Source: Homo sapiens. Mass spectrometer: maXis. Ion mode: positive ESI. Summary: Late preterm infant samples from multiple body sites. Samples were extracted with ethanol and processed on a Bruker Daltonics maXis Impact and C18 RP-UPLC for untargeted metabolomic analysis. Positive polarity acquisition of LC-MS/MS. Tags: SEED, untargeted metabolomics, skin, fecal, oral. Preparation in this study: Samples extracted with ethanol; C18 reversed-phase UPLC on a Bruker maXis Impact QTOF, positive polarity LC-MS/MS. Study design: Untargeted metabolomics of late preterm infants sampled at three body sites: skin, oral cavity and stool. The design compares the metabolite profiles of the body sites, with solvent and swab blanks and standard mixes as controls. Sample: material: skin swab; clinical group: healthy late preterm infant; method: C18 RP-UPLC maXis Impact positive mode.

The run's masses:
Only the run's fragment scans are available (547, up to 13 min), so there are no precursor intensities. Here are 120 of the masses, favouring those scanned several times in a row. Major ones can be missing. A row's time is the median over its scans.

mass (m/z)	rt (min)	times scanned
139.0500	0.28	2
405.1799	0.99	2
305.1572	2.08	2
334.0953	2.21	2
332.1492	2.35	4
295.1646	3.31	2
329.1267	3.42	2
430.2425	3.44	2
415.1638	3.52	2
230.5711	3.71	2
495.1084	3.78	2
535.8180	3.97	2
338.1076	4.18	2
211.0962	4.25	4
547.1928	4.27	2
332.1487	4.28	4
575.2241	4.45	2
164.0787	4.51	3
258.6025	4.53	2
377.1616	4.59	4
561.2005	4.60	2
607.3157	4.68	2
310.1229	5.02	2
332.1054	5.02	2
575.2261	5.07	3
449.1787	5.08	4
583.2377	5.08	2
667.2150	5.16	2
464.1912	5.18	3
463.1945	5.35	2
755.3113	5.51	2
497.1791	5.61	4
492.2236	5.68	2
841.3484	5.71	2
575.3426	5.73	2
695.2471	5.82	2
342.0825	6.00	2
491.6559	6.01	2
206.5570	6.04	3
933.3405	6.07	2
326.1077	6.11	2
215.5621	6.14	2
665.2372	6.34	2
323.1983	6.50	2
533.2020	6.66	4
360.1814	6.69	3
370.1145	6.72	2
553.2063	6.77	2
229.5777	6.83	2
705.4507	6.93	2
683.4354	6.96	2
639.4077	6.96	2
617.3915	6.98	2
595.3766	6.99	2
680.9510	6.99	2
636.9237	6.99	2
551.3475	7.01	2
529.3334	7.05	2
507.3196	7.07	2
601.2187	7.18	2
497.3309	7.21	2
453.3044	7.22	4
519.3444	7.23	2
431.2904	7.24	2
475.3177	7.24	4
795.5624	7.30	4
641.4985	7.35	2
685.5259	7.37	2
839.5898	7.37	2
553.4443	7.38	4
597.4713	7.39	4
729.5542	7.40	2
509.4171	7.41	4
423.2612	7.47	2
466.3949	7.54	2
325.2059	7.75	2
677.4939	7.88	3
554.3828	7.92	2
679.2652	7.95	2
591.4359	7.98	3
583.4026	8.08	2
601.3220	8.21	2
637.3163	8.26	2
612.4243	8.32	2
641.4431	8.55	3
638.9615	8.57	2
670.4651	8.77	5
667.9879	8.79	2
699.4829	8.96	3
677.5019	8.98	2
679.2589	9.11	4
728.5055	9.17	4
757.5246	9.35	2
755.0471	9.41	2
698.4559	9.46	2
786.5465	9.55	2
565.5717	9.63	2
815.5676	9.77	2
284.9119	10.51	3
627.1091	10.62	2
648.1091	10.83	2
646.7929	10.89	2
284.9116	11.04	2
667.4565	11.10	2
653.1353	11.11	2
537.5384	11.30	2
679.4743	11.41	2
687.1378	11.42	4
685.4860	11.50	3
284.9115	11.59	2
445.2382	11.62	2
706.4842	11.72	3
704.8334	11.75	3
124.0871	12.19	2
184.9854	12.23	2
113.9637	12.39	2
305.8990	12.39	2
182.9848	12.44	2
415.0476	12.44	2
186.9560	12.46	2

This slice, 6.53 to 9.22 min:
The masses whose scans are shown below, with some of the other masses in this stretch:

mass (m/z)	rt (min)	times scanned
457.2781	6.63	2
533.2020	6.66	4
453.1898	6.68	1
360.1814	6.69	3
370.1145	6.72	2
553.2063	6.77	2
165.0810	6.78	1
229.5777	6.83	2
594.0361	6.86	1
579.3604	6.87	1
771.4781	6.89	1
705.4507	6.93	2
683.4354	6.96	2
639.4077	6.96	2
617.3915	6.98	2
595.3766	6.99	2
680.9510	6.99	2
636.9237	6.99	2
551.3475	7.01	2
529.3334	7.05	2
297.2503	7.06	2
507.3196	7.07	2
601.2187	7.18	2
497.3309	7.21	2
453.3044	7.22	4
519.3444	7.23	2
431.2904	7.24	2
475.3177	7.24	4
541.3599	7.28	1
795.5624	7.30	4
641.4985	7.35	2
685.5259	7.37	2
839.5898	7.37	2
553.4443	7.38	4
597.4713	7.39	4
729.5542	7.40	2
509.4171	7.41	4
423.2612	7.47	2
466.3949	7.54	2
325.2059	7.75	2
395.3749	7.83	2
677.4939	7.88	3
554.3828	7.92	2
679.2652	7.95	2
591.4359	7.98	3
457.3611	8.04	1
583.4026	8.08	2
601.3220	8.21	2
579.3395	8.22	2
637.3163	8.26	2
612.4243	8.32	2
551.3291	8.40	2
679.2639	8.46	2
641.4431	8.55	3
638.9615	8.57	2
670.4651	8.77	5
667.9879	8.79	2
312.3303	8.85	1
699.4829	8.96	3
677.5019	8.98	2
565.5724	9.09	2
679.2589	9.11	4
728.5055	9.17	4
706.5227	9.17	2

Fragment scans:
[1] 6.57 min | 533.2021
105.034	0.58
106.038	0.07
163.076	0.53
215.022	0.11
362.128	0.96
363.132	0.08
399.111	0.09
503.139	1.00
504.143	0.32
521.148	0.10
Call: Ion formula probably C26H26FN8O4+. The call may need more than this one scan.

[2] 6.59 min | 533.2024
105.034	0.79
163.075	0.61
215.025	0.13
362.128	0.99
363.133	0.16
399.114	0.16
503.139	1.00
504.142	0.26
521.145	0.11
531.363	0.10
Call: Ion formula probably C26H26FN8O4+. The call may need more than this one scan.
Ranked candidates for C26H25FN8O4 [M+H]+: C#CCN(Cc1cc2c(=O)[nH]c(C)nc2cc1C)c1ccc(C(=O)NC(CCc2nn[nH]n2)C(=O)O)c(F)c1: 57%; other: 43%

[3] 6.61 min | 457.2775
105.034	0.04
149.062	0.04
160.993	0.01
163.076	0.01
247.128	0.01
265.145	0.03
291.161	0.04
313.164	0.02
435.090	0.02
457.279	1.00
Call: The ion is C22H42NaO8+. A better scan would help confirm this.

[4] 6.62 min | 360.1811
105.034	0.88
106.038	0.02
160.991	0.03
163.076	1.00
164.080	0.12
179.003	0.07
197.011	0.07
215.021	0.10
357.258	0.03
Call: Assigned ions: 163.076 C10H11O2+, 105.034 C7H5O+. [M+NH4]+ of C20H22O5; best candidate, uncertain: Di(propylene glycol) dibenzoate, CC(COCC(C)OC(=O)c1ccccc1)OC(=O)c1ccccc1. Likely class: Benzene and substituted derivatives.
Ranked candidates for C20H22O5 [M+NH4]+: Di(propylene glycol) dibenzoate, CC(COCC(C)OC(=O)c1ccccc1)OC(=O)c1ccccc1: 62%; 2-(2-benzoyloxypropoxy)propyl benzoate, CC(COC(=O)c1ccccc1)OCC(C)OC(=O)c1ccccc1: 14%; 2-(1-benzoyloxypropan-2-yloxy)propyl benzoate, CC(COC(=O)c1ccccc1)OC(C)COC(=O)c1ccccc1: 6%; 3-(3-benzoyloxypropoxy)propyl benzoate, O=C(OCCCOCCCOC(=O)c1ccccc1)c1ccccc1: 4%; other: 14%

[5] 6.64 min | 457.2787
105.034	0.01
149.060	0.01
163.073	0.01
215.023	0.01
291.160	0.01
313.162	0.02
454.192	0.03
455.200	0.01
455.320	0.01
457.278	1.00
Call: The ion is C22H42NaO8+.

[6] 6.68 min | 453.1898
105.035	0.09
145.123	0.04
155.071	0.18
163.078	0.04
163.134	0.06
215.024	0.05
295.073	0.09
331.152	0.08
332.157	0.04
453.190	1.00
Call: Ion formula probably C24H30NaO7+. A better scan would help confirm this.
Ranked candidates for C24H30O7 [M+Na]+: CC(COCCOCCOCC(C)OC(=O)c1ccccc1)OC(=O)c1ccccc1: 16%; other: 84%

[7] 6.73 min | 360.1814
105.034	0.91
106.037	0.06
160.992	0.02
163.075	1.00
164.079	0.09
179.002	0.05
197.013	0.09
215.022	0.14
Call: Assigned product ions: 163.075 C10H11O2+, 105.034 C7H5O+. [M+NH4]+ of C20H22O5; best candidate, uncertain: Di(propylene glycol) dibenzoate, CC(COCC(C)OC(=O)c1ccccc1)OC(=O)c1ccccc1. Likely class: Benzene and substituted derivatives.
Ranked candidates for C20H22O5 [M+NH4]+: Di(propylene glycol) dibenzoate, CC(COCC(C)OC(=O)c1ccccc1)OC(=O)c1ccccc1: 62%; 2-(2-benzoyloxypropoxy)propyl benzoate, CC(COC(=O)c1ccccc1)OCC(C)OC(=O)c1ccccc1: 14%; 2-(1-benzoyloxypropan-2-yloxy)propyl benzoate, CC(COC(=O)c1ccccc1)OC(C)COC(=O)c1ccccc1: 6%; 3-(3-benzoyloxypropoxy)propyl benzoate, O=C(OCCCOCCCOC(=O)c1ccccc1)c1ccccc1: 4%; other: 14%

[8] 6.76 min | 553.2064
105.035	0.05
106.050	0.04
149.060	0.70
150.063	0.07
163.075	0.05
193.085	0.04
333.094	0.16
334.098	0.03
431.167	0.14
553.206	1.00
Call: Likely formula C28H34O10 ([M+Na]+, ion C28H34NaO10+).

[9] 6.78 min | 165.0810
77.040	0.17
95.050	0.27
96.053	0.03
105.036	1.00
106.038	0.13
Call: Ion formula probably C10H11O2+. The selected precursor is its M+2 isotope peak.

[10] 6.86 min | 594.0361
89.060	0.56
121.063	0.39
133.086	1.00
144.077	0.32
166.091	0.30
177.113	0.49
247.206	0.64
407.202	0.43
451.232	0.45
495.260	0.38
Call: Low-mass fragments fit 89.060 C4H9O2+. Possible markers: 89.060 (polyethylene glycol unit).

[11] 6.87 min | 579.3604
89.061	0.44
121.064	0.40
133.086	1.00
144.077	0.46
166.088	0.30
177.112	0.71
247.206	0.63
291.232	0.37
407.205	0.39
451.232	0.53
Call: Low-mass fragments fit 89.061 C4H9O2+. Possible markers: 89.061 (polyethylene glycol unit).

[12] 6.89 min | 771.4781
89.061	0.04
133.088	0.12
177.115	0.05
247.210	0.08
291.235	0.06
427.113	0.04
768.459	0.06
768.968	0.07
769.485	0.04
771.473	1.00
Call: Low-mass fragments fit 89.061 C4H9O2+. Possible markers: 89.061 (polyethylene glycol unit).

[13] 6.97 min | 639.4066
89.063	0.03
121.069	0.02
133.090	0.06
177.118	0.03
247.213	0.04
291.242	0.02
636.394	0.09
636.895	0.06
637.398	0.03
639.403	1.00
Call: Ion formula probably C33H60NaO10+. A better scan would help confirm this.

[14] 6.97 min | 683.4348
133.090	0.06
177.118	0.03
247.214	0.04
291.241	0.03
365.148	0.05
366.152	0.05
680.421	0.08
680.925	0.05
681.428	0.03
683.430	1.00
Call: Ion formula probably C35H64NaO11+. A better scan would help confirm this.

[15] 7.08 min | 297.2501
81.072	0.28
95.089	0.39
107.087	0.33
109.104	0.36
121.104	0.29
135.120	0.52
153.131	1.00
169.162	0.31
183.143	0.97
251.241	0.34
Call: Low-mass fragments fit 81.072 C6H9+.

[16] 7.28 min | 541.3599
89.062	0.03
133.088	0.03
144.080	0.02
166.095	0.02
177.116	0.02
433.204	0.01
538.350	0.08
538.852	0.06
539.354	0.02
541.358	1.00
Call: Ion formula probably C26H53O11+. The call may need more than this one scan.

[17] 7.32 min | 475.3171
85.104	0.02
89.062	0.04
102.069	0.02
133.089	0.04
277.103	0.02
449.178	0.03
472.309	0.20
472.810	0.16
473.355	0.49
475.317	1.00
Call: Ion formula probably C27H43N2O5+. The call may need more than this one scan.

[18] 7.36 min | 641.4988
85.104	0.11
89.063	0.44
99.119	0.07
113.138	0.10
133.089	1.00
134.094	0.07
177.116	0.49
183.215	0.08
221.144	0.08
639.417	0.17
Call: Low-mass fragments fit 99.119 C7H15+.

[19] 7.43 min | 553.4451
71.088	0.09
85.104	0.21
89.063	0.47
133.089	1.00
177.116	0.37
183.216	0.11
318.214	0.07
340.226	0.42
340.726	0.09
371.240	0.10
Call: Ion formula probably C28H61N2O8+. This ion alone may not settle the call.

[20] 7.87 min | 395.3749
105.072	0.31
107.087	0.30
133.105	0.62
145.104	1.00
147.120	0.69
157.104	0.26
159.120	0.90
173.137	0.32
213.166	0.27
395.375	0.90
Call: Low-mass fragments fit 107.087 C8H11+.

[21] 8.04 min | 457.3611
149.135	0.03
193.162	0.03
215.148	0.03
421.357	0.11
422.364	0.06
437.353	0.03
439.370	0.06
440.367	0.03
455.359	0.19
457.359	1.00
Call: Losses from the precursor: HF to 437.353. Low-mass fragments fit 149.135 C11H17+.

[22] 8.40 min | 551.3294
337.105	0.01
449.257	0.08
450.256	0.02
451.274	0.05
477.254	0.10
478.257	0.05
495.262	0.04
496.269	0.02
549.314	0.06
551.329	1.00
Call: Likely formula C33H43FN2O4 ([M+H]+, ion C33H44FN2O4+). A better scan would help confirm this.
Ranked candidates for C33H43FN2O4 [M+H]+: Cc1nc2c(cc(C3CCC(C)(C)CC3)n2C)c(-c2cc(F)c3c(c2C)CCCO3)c1C(OC(C)(C)C)C(=O)O: 27%; other: 73%

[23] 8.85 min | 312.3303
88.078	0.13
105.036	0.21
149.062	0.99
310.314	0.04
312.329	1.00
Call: Ion formula probably C20H42NO+. A better scan would help confirm this. Much of the strong signal is not assigned to this ion.

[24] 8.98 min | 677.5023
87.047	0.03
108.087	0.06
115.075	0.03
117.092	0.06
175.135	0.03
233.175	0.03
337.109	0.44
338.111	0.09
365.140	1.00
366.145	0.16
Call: Ion formula probably C37H70N2NaO7+. A better scan would help confirm this.

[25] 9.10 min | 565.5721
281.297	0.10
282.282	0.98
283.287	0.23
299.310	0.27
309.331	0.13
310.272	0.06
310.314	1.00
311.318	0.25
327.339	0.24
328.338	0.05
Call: Fragments: 327.339 C20H43N2O+, 310.314 C20H40NO+, 310.272 C19H36NO2+, 309.331 C20H41N2+, 282.282 C18H36NO+, 281.297 C18H37N2+. [M+H]+ of C36H72N2O2; probably N-[2-(hexadecanoylamino)ethyl]octadecanamide, CCCCCCCCCCCCCCCCCC(=O)NCCNC(=O)CCCCCCCCCCCCCCC or a near isomer. Likely class: Fatty Acyls.

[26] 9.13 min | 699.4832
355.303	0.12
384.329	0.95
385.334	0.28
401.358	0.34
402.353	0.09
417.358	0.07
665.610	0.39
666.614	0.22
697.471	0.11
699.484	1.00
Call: A weak lead: PC 30:4, C38H68NO8P, [M+H]+. The selected precursor is its M+1 isotope peak.

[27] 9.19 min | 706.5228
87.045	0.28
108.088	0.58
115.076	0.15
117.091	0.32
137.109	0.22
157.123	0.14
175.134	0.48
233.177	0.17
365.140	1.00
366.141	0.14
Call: Low-mass fragments fit 137.109 C8H13N2+, 87.045 C4H7O2+.

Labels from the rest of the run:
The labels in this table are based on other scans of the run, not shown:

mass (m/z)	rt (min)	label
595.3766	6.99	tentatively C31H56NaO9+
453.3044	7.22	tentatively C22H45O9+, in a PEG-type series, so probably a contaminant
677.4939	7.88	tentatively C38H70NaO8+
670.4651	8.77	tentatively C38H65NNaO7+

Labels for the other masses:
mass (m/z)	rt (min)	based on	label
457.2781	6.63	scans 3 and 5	probably C22H42NaO8+
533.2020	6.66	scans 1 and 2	tentatively C26H26FN8O4+
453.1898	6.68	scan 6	tentatively C24H30NaO7+
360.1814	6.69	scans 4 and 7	tentatively Di(propylene glycol) dibenzoate, C20H22O5 [M+NH4]+, usually a lab contaminant
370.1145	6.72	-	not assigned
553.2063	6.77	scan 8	probably C28H34O10 [M+Na]+
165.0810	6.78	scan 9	perhaps an isotope peak of C10H11O2+
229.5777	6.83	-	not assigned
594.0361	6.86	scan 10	not assigned
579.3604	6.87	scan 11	not assigned
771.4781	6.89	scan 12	not assigned
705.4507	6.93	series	probably an ethoxylated polymer, in a series with steps of C2H4O
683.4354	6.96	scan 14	tentatively C35H64NaO11+, in a PEG-type series, so probably a contaminant
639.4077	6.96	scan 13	tentatively C33H60NaO10+
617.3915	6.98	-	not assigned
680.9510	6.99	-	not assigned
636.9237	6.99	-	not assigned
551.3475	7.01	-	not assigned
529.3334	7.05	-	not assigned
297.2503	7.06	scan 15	not assigned
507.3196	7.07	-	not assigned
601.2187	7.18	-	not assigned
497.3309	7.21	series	probably an ethoxylated polymer, in a series with steps of C2H4O
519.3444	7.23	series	probably an ethoxylated polymer, in a series with steps of C2H4O
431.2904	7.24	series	probably an ethoxylated polymer, in a series with steps of C2H4O
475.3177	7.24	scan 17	tentatively C27H43N2O5+
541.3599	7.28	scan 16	tentatively C26H53O11+, in a PEG-type series, so probably a contaminant
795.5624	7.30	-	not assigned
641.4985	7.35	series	probably an ethoxylated polymer, in a series with steps of C2H4O
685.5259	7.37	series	probably an ethoxylated polymer, in a series with steps of C2H4O
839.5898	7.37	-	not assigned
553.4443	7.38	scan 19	tentatively C28H61N2O8+
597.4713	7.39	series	probably an ethoxylated polymer, in a series with steps of C2H4O
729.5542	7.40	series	probably an ethoxylated polymer, in a series with steps of C2H4O
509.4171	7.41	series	probably an ethoxylated polymer, in a series with steps of C2H4O
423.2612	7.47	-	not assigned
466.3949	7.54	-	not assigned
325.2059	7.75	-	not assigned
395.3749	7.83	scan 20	not assigned
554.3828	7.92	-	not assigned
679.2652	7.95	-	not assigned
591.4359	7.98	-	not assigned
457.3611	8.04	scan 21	not assigned
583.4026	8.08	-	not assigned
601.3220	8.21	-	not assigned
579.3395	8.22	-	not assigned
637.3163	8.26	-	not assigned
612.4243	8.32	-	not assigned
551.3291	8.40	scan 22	probably C33H43FN2O4 [M+H]+
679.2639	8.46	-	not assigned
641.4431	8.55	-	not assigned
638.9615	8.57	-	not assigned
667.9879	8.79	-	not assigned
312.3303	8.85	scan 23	tentatively C20H42NO+ (the spectrum may be mixed)
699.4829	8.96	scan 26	perhaps an isotope peak of C38H69NO8P+
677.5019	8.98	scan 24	tentatively C37H70N2NaO7+
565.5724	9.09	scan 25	likely N-[2-(hexadecanoylamino)ethyl]octadecanamide or an isomer, C36H72N2O2 [M+H]+, usually a lab contaminant
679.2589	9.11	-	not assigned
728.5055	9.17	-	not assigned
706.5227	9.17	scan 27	not assigned